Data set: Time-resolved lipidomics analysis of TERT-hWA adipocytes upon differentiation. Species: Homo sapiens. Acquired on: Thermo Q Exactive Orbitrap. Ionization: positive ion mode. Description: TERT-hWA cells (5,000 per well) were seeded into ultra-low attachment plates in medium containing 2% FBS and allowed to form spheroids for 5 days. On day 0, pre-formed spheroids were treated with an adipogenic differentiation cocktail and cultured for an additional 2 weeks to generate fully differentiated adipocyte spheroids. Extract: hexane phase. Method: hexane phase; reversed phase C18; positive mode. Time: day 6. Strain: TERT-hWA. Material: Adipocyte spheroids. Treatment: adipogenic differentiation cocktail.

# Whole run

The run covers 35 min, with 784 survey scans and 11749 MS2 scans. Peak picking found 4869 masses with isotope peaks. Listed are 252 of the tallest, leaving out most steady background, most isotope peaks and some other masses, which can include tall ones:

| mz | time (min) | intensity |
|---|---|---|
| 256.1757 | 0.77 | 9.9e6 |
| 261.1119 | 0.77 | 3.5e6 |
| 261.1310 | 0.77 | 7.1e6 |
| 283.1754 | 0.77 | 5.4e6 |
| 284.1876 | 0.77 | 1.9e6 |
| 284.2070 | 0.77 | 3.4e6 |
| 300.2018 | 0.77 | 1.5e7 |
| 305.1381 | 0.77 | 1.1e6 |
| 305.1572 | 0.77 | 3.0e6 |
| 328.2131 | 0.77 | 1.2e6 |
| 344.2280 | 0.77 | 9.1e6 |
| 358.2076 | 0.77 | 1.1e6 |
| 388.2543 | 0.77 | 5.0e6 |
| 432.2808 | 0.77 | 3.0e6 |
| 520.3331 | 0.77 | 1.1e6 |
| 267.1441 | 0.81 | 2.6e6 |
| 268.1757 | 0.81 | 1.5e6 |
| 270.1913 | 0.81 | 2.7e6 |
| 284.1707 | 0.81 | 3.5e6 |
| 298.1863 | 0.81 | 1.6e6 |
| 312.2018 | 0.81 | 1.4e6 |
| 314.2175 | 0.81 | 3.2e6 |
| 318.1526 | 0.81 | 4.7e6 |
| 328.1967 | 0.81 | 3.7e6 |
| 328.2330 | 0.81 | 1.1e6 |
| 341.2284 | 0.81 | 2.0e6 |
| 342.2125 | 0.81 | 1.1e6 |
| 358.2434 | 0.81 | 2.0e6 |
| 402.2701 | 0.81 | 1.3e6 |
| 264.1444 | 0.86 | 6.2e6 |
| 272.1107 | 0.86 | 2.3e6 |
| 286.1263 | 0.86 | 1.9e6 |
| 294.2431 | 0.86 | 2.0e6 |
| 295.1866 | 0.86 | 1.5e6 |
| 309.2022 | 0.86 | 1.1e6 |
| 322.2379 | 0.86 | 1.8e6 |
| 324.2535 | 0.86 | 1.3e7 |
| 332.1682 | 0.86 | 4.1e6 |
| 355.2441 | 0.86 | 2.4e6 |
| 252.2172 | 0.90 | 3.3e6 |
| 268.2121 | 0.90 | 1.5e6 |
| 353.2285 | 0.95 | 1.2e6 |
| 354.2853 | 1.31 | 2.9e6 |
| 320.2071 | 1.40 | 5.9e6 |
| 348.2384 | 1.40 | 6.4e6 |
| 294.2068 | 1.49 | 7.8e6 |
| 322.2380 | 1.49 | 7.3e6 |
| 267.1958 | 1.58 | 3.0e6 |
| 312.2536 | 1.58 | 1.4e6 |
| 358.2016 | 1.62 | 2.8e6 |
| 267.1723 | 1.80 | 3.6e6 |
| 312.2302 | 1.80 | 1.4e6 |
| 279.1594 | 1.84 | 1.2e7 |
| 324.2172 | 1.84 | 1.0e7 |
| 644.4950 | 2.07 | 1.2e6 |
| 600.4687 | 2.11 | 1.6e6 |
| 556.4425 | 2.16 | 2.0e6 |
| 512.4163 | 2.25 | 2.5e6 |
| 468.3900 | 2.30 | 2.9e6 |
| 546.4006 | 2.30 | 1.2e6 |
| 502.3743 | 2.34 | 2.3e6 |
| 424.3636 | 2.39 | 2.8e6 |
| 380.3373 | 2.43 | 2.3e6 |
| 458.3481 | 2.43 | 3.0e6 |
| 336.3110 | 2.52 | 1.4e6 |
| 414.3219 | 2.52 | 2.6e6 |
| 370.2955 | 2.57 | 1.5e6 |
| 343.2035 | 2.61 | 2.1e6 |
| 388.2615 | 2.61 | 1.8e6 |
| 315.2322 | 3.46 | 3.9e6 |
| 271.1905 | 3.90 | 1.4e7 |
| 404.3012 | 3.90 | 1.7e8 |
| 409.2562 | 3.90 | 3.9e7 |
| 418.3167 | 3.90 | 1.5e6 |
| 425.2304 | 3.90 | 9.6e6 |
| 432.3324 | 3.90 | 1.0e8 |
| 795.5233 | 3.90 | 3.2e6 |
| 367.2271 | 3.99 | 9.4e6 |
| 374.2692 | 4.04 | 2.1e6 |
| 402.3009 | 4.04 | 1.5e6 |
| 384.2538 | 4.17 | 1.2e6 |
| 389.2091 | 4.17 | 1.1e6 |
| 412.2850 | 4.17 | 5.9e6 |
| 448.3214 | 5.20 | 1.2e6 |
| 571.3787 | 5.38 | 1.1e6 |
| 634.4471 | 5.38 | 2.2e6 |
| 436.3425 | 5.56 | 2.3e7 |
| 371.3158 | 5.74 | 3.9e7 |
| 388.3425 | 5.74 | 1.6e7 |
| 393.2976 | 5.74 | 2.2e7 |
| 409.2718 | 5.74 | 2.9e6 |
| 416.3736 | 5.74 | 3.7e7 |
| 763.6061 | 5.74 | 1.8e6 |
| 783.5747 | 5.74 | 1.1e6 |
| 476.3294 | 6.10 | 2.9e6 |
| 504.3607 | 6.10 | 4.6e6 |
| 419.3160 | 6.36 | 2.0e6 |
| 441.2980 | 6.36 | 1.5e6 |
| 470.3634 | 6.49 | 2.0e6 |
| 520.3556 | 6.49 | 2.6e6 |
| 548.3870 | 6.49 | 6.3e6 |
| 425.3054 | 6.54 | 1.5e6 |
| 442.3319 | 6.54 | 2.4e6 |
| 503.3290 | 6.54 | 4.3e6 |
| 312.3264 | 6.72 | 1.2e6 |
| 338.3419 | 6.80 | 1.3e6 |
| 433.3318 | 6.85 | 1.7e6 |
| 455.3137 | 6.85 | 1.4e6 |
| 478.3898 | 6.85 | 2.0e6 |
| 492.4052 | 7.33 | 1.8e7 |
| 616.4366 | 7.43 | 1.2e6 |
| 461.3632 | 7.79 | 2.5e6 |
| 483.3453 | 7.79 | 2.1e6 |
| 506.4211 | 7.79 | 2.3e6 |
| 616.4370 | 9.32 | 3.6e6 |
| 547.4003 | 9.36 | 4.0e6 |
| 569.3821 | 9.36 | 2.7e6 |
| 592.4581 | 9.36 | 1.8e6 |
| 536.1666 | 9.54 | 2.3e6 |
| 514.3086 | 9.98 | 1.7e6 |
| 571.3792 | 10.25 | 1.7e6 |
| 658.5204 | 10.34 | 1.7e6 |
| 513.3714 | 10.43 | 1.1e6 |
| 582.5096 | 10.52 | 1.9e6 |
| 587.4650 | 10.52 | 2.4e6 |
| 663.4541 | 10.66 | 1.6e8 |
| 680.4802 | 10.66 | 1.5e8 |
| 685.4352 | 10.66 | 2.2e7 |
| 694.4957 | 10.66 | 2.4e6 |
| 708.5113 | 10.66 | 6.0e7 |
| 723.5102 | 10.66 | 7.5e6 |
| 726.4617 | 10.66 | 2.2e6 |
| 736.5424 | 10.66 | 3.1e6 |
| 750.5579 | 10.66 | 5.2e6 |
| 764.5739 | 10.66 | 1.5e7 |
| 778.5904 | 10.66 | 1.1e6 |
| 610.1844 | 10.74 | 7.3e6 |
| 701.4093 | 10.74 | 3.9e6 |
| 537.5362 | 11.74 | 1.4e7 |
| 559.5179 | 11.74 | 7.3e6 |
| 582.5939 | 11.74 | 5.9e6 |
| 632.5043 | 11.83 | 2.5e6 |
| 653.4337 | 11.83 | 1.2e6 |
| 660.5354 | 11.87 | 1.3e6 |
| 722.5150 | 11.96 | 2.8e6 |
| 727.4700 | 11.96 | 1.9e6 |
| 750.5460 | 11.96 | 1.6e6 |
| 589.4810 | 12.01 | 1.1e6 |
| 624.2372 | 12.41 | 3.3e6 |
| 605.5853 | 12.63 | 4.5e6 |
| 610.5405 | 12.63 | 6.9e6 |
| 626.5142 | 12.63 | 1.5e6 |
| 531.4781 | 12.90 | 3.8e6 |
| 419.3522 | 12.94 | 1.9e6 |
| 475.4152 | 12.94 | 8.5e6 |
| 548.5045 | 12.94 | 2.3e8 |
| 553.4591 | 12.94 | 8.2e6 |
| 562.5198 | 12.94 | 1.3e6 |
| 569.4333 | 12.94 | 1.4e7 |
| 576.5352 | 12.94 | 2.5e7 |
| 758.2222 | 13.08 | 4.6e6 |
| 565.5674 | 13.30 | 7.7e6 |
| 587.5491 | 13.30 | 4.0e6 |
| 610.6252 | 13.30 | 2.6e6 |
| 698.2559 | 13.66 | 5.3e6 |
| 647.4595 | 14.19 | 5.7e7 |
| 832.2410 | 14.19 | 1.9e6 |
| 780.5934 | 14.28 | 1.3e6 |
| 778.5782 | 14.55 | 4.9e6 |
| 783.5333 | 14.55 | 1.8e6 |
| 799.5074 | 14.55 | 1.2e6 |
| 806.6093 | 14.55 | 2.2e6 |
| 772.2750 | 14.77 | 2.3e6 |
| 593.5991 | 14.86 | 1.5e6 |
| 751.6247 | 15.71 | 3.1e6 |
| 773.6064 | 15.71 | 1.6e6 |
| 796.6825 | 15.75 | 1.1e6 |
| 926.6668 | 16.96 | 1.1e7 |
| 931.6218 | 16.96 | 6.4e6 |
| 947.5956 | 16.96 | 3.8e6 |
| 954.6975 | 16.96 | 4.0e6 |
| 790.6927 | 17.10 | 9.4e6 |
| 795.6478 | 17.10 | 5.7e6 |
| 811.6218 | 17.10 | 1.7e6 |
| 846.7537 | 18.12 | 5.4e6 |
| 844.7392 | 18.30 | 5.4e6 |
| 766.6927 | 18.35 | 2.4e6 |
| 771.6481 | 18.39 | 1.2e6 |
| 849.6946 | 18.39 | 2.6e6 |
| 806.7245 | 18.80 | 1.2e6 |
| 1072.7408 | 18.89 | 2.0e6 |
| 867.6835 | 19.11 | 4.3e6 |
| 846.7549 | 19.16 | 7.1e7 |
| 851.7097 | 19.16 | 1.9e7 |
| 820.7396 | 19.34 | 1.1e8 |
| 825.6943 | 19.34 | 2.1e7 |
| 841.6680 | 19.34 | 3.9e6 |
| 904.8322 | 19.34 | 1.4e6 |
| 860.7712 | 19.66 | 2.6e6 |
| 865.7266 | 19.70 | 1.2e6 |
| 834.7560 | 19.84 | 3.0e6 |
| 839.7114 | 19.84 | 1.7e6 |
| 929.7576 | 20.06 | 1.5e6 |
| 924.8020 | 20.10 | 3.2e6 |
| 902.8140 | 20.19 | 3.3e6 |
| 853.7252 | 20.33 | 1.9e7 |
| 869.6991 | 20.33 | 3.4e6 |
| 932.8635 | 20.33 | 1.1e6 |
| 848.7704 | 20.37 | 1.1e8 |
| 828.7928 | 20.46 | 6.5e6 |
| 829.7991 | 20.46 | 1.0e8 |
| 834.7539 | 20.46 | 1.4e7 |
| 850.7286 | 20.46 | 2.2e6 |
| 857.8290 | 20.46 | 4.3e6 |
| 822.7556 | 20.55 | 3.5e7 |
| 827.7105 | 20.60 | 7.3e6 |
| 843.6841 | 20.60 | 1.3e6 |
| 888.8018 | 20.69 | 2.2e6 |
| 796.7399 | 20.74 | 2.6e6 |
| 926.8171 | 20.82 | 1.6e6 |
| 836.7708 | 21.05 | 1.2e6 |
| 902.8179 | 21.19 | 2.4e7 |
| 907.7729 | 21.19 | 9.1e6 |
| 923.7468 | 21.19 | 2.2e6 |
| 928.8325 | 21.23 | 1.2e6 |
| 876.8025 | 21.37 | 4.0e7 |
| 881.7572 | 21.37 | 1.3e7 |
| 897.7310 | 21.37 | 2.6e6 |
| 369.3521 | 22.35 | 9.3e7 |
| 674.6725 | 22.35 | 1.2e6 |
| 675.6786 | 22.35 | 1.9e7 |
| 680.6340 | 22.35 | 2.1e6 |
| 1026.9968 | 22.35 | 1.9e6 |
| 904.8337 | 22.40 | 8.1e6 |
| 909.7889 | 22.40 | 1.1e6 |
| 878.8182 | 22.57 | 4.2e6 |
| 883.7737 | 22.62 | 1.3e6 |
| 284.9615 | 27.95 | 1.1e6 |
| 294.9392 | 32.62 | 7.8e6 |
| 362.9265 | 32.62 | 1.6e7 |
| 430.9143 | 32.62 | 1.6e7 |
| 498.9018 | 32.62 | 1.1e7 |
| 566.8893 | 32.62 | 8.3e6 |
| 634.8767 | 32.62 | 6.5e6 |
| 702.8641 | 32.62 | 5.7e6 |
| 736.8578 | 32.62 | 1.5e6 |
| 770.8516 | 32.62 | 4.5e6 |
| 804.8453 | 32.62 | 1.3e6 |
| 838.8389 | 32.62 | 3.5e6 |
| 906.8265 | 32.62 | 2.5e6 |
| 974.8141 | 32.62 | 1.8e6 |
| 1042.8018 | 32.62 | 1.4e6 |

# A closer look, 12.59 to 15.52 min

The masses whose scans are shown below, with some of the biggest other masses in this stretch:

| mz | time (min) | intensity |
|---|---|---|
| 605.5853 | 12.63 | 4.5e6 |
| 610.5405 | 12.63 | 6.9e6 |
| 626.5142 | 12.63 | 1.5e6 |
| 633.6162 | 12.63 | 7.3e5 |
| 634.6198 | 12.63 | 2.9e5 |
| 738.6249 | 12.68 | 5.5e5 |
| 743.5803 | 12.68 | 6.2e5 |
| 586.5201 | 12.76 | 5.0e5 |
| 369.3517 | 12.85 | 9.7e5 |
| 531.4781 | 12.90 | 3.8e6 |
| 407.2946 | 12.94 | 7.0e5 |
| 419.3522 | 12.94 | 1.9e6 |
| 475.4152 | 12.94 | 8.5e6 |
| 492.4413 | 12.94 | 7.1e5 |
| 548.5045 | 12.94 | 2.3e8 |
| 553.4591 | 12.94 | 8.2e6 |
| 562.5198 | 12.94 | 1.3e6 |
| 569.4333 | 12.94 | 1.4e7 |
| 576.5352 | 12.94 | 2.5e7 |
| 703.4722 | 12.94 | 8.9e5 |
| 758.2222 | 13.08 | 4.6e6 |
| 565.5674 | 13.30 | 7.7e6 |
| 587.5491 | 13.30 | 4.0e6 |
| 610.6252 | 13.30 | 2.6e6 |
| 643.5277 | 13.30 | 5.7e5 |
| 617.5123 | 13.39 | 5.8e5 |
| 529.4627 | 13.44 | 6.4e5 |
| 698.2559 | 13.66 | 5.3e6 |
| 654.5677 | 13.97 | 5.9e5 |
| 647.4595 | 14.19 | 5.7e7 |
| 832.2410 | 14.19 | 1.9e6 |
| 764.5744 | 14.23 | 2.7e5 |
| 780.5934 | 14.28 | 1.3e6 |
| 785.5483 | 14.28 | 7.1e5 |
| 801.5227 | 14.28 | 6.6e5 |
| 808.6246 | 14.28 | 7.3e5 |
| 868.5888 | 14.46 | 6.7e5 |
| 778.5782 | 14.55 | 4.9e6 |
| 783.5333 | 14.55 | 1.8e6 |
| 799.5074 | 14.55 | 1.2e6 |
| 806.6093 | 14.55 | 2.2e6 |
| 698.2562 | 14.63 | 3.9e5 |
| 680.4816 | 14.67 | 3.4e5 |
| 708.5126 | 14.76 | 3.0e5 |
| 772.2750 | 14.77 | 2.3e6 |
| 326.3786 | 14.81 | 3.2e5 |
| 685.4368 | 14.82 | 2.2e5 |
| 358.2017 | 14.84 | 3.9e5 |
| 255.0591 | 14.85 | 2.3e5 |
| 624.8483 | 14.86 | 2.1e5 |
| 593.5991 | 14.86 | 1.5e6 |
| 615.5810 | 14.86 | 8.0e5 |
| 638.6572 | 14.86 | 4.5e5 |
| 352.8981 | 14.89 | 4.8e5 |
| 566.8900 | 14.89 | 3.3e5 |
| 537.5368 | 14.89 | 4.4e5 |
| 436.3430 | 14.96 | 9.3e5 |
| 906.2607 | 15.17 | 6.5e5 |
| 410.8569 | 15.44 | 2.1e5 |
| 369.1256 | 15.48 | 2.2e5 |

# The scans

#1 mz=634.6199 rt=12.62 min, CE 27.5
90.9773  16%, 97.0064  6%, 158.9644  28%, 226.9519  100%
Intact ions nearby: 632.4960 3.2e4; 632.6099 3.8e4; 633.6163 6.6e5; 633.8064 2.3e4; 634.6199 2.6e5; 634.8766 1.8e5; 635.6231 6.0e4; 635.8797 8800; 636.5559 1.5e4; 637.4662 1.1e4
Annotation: Reads as inorganic or metal-containing ion. (p = 0.65)

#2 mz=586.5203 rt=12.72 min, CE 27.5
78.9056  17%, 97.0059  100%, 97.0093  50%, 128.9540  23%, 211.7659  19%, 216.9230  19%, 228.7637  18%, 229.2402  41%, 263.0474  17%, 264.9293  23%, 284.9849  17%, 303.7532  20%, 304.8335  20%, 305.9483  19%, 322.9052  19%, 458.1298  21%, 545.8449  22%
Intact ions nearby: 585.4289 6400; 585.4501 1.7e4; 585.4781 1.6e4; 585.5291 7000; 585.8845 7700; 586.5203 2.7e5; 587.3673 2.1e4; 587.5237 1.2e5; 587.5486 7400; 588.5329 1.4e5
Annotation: Reads as inorganic or metal-containing ion. (p = 0.65)

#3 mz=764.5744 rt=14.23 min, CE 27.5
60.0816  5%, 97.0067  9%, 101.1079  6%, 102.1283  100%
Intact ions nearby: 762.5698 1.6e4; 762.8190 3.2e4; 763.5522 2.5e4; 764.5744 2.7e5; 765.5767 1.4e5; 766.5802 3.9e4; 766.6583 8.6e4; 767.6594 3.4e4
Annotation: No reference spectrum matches. Formula: undetermined. Small ions: 102.1283 C6H16N+, 101.1079 C5H13N2+.

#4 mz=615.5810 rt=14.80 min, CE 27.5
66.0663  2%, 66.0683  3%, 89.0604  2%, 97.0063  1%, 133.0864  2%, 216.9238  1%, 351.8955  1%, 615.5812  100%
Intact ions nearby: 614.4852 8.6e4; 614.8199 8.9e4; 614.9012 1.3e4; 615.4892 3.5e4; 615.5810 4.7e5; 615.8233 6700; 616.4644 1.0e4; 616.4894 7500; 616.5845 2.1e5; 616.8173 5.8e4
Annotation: Ion formula C38H76N2NaO2+; adduct and structure open. Another ion of the same compound would help confirm this.

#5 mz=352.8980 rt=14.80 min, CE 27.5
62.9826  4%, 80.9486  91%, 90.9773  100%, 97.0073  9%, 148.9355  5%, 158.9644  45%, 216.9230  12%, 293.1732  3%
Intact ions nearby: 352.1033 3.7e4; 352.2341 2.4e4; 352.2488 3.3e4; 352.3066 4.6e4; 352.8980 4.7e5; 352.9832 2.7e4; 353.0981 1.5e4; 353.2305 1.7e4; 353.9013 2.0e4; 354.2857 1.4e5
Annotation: Reads as inorganic or metal-containing ion. (p = 0.80)

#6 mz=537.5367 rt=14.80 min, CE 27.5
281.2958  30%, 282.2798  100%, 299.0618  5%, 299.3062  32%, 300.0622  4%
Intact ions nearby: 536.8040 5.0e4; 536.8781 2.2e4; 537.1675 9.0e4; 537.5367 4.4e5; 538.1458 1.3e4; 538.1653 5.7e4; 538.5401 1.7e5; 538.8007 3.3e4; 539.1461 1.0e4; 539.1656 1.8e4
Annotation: Likely N-[2-(hexadecanoylamino)ethyl]hexadecanamide, CCCCCCCCCCCCCCCC(=O)NCCNC(=O)CCCCCCCCCCCCCCC or a close isomer (C34H68N2O2, [M+H]+). (p = 0.73). Likely class: Fatty Acyls.
Assigned peaks: 281.2958 C18H37N2+; 282.2798 C18H36NO+; 299.3062 C18H39N2O+

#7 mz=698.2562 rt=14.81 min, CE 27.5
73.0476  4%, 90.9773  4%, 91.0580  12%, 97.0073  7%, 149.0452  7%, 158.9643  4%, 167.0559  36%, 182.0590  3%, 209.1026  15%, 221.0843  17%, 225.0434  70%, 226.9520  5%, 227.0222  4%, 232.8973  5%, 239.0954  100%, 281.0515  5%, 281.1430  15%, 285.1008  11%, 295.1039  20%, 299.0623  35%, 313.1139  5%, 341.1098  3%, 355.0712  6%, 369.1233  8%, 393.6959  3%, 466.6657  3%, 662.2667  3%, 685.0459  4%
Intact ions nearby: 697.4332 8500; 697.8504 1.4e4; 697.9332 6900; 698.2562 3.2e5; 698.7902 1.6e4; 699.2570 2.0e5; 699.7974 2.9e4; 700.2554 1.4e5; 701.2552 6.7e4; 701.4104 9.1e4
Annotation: Reads as siloxane background ion. (p = 0.95)

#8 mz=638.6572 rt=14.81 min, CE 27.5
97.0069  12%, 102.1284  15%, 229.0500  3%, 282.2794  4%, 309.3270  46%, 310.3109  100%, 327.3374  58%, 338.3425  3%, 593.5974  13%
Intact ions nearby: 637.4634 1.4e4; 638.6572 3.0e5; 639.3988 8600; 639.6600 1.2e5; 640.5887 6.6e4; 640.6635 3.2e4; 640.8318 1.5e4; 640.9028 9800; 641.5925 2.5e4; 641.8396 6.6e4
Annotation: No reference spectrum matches. Candidate ion formulas, none certain: C40H84N3O2+, score 0.47. Small ions: 102.1284 C6H16N+.

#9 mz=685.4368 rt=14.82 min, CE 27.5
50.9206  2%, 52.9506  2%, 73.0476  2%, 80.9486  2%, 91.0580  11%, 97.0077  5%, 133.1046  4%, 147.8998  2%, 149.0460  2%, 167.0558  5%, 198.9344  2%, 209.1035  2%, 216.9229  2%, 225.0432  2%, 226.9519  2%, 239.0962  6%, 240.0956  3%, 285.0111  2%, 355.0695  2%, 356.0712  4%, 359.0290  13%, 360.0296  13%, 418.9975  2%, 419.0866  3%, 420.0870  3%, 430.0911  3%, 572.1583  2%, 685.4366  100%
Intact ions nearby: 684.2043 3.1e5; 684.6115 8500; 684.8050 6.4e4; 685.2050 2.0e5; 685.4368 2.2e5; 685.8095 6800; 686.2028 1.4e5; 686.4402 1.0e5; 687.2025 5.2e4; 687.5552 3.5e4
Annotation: Ion formula C42H63NaO4P+; adduct and structure open. Another ion of the same compound would help confirm this.

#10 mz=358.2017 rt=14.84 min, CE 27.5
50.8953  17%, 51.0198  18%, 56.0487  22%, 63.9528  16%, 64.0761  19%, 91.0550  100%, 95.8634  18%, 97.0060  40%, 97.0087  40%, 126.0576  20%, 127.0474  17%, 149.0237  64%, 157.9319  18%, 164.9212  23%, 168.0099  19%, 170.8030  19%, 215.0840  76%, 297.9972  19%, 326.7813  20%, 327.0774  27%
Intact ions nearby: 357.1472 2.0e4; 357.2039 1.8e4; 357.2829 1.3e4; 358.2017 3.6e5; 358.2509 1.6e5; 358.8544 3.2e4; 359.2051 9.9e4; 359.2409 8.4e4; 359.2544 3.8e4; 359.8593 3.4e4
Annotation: Tentative composition C21H28NO4+. This scan alone may not settle the call. Much of the strong signal is not assigned to this ion.

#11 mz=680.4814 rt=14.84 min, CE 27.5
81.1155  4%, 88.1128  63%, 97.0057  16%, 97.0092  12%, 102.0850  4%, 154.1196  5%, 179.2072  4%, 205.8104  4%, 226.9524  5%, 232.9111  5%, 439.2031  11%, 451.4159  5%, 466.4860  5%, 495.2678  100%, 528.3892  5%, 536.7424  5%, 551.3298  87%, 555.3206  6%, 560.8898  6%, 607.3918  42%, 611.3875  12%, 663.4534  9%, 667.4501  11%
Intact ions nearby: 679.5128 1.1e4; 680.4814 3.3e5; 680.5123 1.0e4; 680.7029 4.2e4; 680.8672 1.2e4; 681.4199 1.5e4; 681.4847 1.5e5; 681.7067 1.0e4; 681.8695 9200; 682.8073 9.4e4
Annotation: Tentative composition C42H67NO4P+. (p = 0.64). Likely class: Organic phosphoric acids and derivatives.
Assigned peaks: 97.0057 CH6O3P+; 495.2678 C30H40O4P+ (loss of C12H27N); 551.3298 C34H48O4P+ (loss of C8H19N); 607.3918 C38H56O4P+ (loss of C4H11N)

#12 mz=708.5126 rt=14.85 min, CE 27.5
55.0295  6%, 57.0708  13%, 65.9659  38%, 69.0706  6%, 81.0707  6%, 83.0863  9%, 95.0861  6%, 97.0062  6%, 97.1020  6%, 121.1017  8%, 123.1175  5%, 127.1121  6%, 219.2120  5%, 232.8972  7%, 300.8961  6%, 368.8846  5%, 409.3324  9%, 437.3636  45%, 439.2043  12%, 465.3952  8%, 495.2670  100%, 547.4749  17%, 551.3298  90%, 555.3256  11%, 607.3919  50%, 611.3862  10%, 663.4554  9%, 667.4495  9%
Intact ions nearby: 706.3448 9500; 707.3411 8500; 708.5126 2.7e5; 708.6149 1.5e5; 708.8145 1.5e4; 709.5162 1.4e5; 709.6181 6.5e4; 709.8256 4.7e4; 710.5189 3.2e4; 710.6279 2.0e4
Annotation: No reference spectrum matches. Candidate ion formulas, none certain: C44H71NO4P+, score 0.31. Small ions: 127.1121 C8H15O+, 121.1017 C9H13+, 97.1020 C7H13+, 95.0861 C7H11+, 83.0863 C6H11+, 81.0707 C6H9+, 69.0706 C5H9+, 55.0295 C2H3N2+.

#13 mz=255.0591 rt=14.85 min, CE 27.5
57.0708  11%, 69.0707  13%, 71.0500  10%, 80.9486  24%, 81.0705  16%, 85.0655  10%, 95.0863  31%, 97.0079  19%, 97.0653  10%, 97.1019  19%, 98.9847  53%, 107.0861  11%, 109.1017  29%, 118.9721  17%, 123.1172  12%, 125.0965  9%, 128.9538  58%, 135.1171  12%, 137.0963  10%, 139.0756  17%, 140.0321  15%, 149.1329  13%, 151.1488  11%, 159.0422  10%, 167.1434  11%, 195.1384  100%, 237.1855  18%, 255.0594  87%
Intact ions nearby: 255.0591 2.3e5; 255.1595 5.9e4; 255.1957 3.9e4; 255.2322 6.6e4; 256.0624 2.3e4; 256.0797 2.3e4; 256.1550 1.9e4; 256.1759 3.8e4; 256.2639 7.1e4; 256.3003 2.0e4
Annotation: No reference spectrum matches. Formula: undetermined. Small ions: 71.0500 C4H7O+.

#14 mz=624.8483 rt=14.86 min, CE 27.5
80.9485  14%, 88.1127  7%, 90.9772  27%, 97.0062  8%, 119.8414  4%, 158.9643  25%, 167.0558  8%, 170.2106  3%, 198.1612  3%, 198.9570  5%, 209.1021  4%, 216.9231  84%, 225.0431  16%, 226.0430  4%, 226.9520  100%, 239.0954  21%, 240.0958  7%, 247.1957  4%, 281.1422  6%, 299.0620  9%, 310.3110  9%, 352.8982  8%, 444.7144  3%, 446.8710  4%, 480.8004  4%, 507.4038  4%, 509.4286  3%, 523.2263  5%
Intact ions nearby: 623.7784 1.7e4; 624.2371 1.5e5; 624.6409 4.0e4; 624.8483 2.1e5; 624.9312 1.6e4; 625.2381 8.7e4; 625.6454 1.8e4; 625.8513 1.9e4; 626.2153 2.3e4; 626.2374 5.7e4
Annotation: Reads as inorganic or metal-containing ion. (p = 0.80)

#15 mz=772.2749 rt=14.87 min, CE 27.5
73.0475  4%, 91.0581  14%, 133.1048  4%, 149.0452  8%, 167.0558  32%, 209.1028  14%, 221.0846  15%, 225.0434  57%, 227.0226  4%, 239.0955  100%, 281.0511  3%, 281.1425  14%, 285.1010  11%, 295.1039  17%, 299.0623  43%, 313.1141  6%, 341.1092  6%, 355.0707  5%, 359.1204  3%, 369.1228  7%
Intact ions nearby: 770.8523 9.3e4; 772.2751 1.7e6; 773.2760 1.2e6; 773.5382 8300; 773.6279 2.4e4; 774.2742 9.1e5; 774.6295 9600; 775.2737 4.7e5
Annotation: Reads as siloxane background ion. (p = 0.95)

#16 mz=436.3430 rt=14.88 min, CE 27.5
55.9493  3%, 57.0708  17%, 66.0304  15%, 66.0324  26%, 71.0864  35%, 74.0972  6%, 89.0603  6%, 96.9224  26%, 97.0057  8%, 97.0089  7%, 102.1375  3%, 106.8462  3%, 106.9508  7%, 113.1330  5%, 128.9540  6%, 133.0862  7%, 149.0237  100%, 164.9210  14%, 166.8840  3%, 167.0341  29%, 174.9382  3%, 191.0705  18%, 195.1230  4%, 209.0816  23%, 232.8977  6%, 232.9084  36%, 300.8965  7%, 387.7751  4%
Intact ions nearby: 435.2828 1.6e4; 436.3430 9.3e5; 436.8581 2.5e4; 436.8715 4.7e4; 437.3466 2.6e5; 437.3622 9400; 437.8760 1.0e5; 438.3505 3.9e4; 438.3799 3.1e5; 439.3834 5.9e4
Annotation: Tentatively Diisononyl phthalate, CC(C)CCCCCCOC(=O)c1ccccc1C(=O)OCCCCCCC(C)C or a related isomer (C26H42O4, [M+NH4]+). (p = 0.65). Likely class: Benzene and substituted derivatives.
Chance of each structure for C26H42O4 [M+NH4]+: Diisononyl phthalate, CC(C)CCCCCCOC(=O)c1ccccc1C(=O)OCCCCCCC(C)C (0.26); 3-O-pentadecyl 1-O-propyl benzene-1,3-dicarboxylate, CCCCCCCCCCCCCCCOC(=O)c1cccc(C(=O)OCCC)c1 (0.03); Dinonyl phthalate, CCCCCCCCCOC(=O)c1ccccc1C(=O)OCCCCCCCCC (0.03); Octyl decyl phthalate, CCCCCCCCCCOC(=O)c1ccccc1C(=O)OCCCCCCCC (0.03); none of these (0.65)
Assigned peaks: 57.0708 C4H9+; 71.0864 C5H11+; 113.1330 C8H17+; 149.0237 C8H5O3+; 167.0341 C8H7O4+; 191.0705 C11H11O3+; 209.0816 C11H13O4+

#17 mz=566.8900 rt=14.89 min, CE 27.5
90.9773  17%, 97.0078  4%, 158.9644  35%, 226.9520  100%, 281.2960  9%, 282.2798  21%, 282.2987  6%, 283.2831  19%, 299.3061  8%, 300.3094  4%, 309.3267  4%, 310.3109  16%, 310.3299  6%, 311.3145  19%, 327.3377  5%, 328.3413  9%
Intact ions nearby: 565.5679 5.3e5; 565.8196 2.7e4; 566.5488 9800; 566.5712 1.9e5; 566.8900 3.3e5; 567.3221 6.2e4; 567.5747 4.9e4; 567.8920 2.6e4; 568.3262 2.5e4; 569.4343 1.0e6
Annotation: Reads as salt cluster ion. (p = 0.82)

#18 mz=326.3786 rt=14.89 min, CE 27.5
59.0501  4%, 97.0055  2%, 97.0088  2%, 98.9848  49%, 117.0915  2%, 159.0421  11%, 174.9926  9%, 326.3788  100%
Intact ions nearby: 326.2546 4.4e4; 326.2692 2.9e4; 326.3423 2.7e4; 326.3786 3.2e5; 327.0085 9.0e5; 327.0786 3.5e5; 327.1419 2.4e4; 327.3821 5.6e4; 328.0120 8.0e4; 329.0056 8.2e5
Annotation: Tentative composition C22H48N+.

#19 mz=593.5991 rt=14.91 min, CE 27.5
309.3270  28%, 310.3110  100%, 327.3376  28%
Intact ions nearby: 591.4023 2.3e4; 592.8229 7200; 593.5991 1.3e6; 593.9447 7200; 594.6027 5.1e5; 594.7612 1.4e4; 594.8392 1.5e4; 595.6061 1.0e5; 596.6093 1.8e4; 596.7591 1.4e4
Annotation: Likely CCCCCCCCCCCCCCCCCC(=O)NCCNC(=O)CCCCCCCCCCCCCCCCC or a close isomer (C38H76N2O2, [M+H]+). (p = 0.75). Likely class: Fatty Acyls.
Assigned peaks: 309.3270 C20H41N2+; 310.3110 C20H40NO+; 327.3376 C20H43N2O+

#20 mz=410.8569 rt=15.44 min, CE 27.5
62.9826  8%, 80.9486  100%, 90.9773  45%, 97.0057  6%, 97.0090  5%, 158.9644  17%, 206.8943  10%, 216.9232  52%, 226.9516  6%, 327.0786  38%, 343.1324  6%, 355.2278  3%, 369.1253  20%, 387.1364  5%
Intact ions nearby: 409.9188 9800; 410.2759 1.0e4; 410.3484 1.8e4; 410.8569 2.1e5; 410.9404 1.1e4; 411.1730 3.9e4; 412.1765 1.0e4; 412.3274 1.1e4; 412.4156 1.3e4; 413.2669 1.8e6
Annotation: Probably not a sample metabolite as such: salt cluster ion, C4H4O8Cl2Na7+. (p = 0.89)

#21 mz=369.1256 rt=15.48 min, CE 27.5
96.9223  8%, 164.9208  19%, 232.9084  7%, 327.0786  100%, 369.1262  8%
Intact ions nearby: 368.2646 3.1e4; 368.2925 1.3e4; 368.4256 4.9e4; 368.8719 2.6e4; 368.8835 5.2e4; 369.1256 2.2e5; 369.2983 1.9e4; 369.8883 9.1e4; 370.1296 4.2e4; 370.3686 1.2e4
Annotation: C21H22O4P+; most likely C21H21O4P as [M+H]+. No structure assigned. (p = 0.91). Likely class: Organic phosphoric acids and derivatives. This scan alone may not settle the call.
Chance of each structure for C21H21O4P [M+H]+: 2-Isopropylphenyl diphenyl phosphate, CC(C)c1ccccc1OP(=O)(Oc1ccccc1)Oc1ccccc1 (0.22); diphenyl (4-propan-2-ylphenyl) phosphate, CC(C)c1ccc(OP(=O)(Oc2ccccc2)Oc2ccccc2)cc1 (0.06); none of these (0.72)
Assigned peaks: 327.0786 C18H16O4P+ (loss of C3H6); 369.1262 C21H22O4P+ precursor

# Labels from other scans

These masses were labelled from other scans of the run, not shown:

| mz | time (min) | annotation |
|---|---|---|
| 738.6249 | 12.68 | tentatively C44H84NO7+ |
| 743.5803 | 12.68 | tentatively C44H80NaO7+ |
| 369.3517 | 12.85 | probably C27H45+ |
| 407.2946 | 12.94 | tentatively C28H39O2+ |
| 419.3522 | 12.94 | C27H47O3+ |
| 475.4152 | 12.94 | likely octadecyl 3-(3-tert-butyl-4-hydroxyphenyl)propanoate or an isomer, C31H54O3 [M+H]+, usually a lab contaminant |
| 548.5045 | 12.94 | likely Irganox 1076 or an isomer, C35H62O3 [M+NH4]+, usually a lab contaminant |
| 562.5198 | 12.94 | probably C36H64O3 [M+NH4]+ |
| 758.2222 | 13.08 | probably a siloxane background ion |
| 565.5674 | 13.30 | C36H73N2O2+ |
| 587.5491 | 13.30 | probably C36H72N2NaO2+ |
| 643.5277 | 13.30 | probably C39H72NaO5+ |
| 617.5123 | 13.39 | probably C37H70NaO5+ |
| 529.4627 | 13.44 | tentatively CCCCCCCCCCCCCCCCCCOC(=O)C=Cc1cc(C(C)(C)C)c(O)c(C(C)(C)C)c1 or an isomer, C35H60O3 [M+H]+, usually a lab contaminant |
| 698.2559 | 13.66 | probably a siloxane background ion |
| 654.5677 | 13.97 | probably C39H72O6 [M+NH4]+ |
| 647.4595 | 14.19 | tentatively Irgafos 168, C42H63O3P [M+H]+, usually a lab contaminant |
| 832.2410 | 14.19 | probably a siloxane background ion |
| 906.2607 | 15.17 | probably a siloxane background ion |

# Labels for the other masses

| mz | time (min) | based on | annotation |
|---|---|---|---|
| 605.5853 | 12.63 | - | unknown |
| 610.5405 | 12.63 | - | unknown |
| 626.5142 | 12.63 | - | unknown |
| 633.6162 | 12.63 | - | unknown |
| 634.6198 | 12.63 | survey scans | probably an isotope peak of 633.6162 |
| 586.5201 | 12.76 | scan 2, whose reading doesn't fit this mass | unknown |
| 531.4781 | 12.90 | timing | probably [M+H]+ of the molecule that gives 548.5045 (likely Irganox 1076 or an isomer), usually a lab contaminant |
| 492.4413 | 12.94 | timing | probably [M+NH4]+ of the molecule that gives 475.4152 (C31H54O3), usually a lab contaminant |
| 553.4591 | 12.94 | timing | probably [M+Na]+ of the molecule that gives 548.5045 (likely Irganox 1076 or an isomer), usually a lab contaminant |
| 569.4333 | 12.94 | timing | probably [M+K]+ of the molecule that gives 548.5045 (likely Irganox 1076 or an isomer), usually a lab contaminant |
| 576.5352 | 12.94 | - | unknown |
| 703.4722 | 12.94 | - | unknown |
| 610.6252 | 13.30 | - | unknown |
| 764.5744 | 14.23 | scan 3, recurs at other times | unknown (perhaps background, or a peak's tail) |
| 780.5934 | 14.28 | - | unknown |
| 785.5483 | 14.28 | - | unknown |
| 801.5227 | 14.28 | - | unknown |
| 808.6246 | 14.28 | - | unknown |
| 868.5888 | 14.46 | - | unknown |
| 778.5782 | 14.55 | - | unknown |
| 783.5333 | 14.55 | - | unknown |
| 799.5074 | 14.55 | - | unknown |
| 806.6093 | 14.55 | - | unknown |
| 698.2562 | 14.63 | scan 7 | probably a siloxane background ion |
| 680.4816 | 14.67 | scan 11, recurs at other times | tentatively C42H67NO4P+ (perhaps background, or a peak's tail) |
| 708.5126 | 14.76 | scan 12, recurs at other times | unknown (perhaps background, or a peak's tail) |
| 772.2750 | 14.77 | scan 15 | probably a siloxane background ion |
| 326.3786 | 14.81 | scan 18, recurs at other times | tentatively C22H48N+ (perhaps background, or a peak's tail) |
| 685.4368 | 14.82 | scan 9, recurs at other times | probably C42H63NaO4P+ (perhaps background, or a peak's tail) |
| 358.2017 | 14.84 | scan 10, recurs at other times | tentatively C21H28NO4+ (the spectrum may be mixed) (perhaps background, or a peak's tail) |
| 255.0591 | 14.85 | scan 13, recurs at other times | unknown (perhaps background, or a peak's tail) |
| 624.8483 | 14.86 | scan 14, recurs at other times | probably an inorganic or metal-containing ion (perhaps background, or a peak's tail) |
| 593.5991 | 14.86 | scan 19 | likely CCCCCCCCCCCCCCCCCC(=O)NCCNC(=O)CCCCCCCCCCCCCCCCC or an isomer, C38H76N2O2 [M+H]+, usually a lab contaminant |
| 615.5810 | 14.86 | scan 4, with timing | probably [M+Na]+ of the molecule that gives 593.5991 (C38H76N2O2), usually a lab contaminant |
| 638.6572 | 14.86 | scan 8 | unknown |
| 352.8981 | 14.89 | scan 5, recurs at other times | probably an inorganic or metal-containing ion (perhaps background, or a peak's tail) |
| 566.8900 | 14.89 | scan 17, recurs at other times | probably a salt cluster ion (perhaps background, or a peak's tail) |
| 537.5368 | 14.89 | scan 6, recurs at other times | likely N-[2-(hexadecanoylamino)ethyl]hexadecanamide or an isomer, C34H68N2O2 [M+H]+, usually a lab contaminant (perhaps background, or a peak's tail) |
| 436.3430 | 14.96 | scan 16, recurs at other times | tentatively Diisononyl phthalate or an isomer, C26H42O4 [M+NH4]+, usually a lab contaminant (perhaps background, or a peak's tail) |
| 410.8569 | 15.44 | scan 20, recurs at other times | probably a salt cluster ion (perhaps background, or a peak's tail) |
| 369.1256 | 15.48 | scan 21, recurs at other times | probably C21H21O4P [M+H]+ (perhaps background, or a peak's tail) |

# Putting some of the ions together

- At 12.94 min, 4 masses probably come from one molecule, likely Irganox 1076 or an isomer (C35H62O3), usually a lab contaminant: 548.5045 [M+NH4]+, 531.4781 [M+H]+, 553.4591 [M+Na]+ and 569.4333 [M+K]+.
- At 12.94 min, 2 masses probably come from one molecule, likely octadecyl 3-(3-tert-butyl-4-hydroxyphenyl)propanoate or an isomer (C31H54O3), usually a lab contaminant: 475.4152 [M+H]+ and 492.4413 [M+NH4]+.
- At 14.86 min, 2 masses probably come from one molecule, likely CCCCCCCCCCCCCCCCCC(=O)NCCNC(=O)CCCCCCCCCCCCCCCCC or an isomer (C38H76N2O2), usually a lab contaminant: 593.5991 [M+H]+ and 615.5810 [M+Na]+.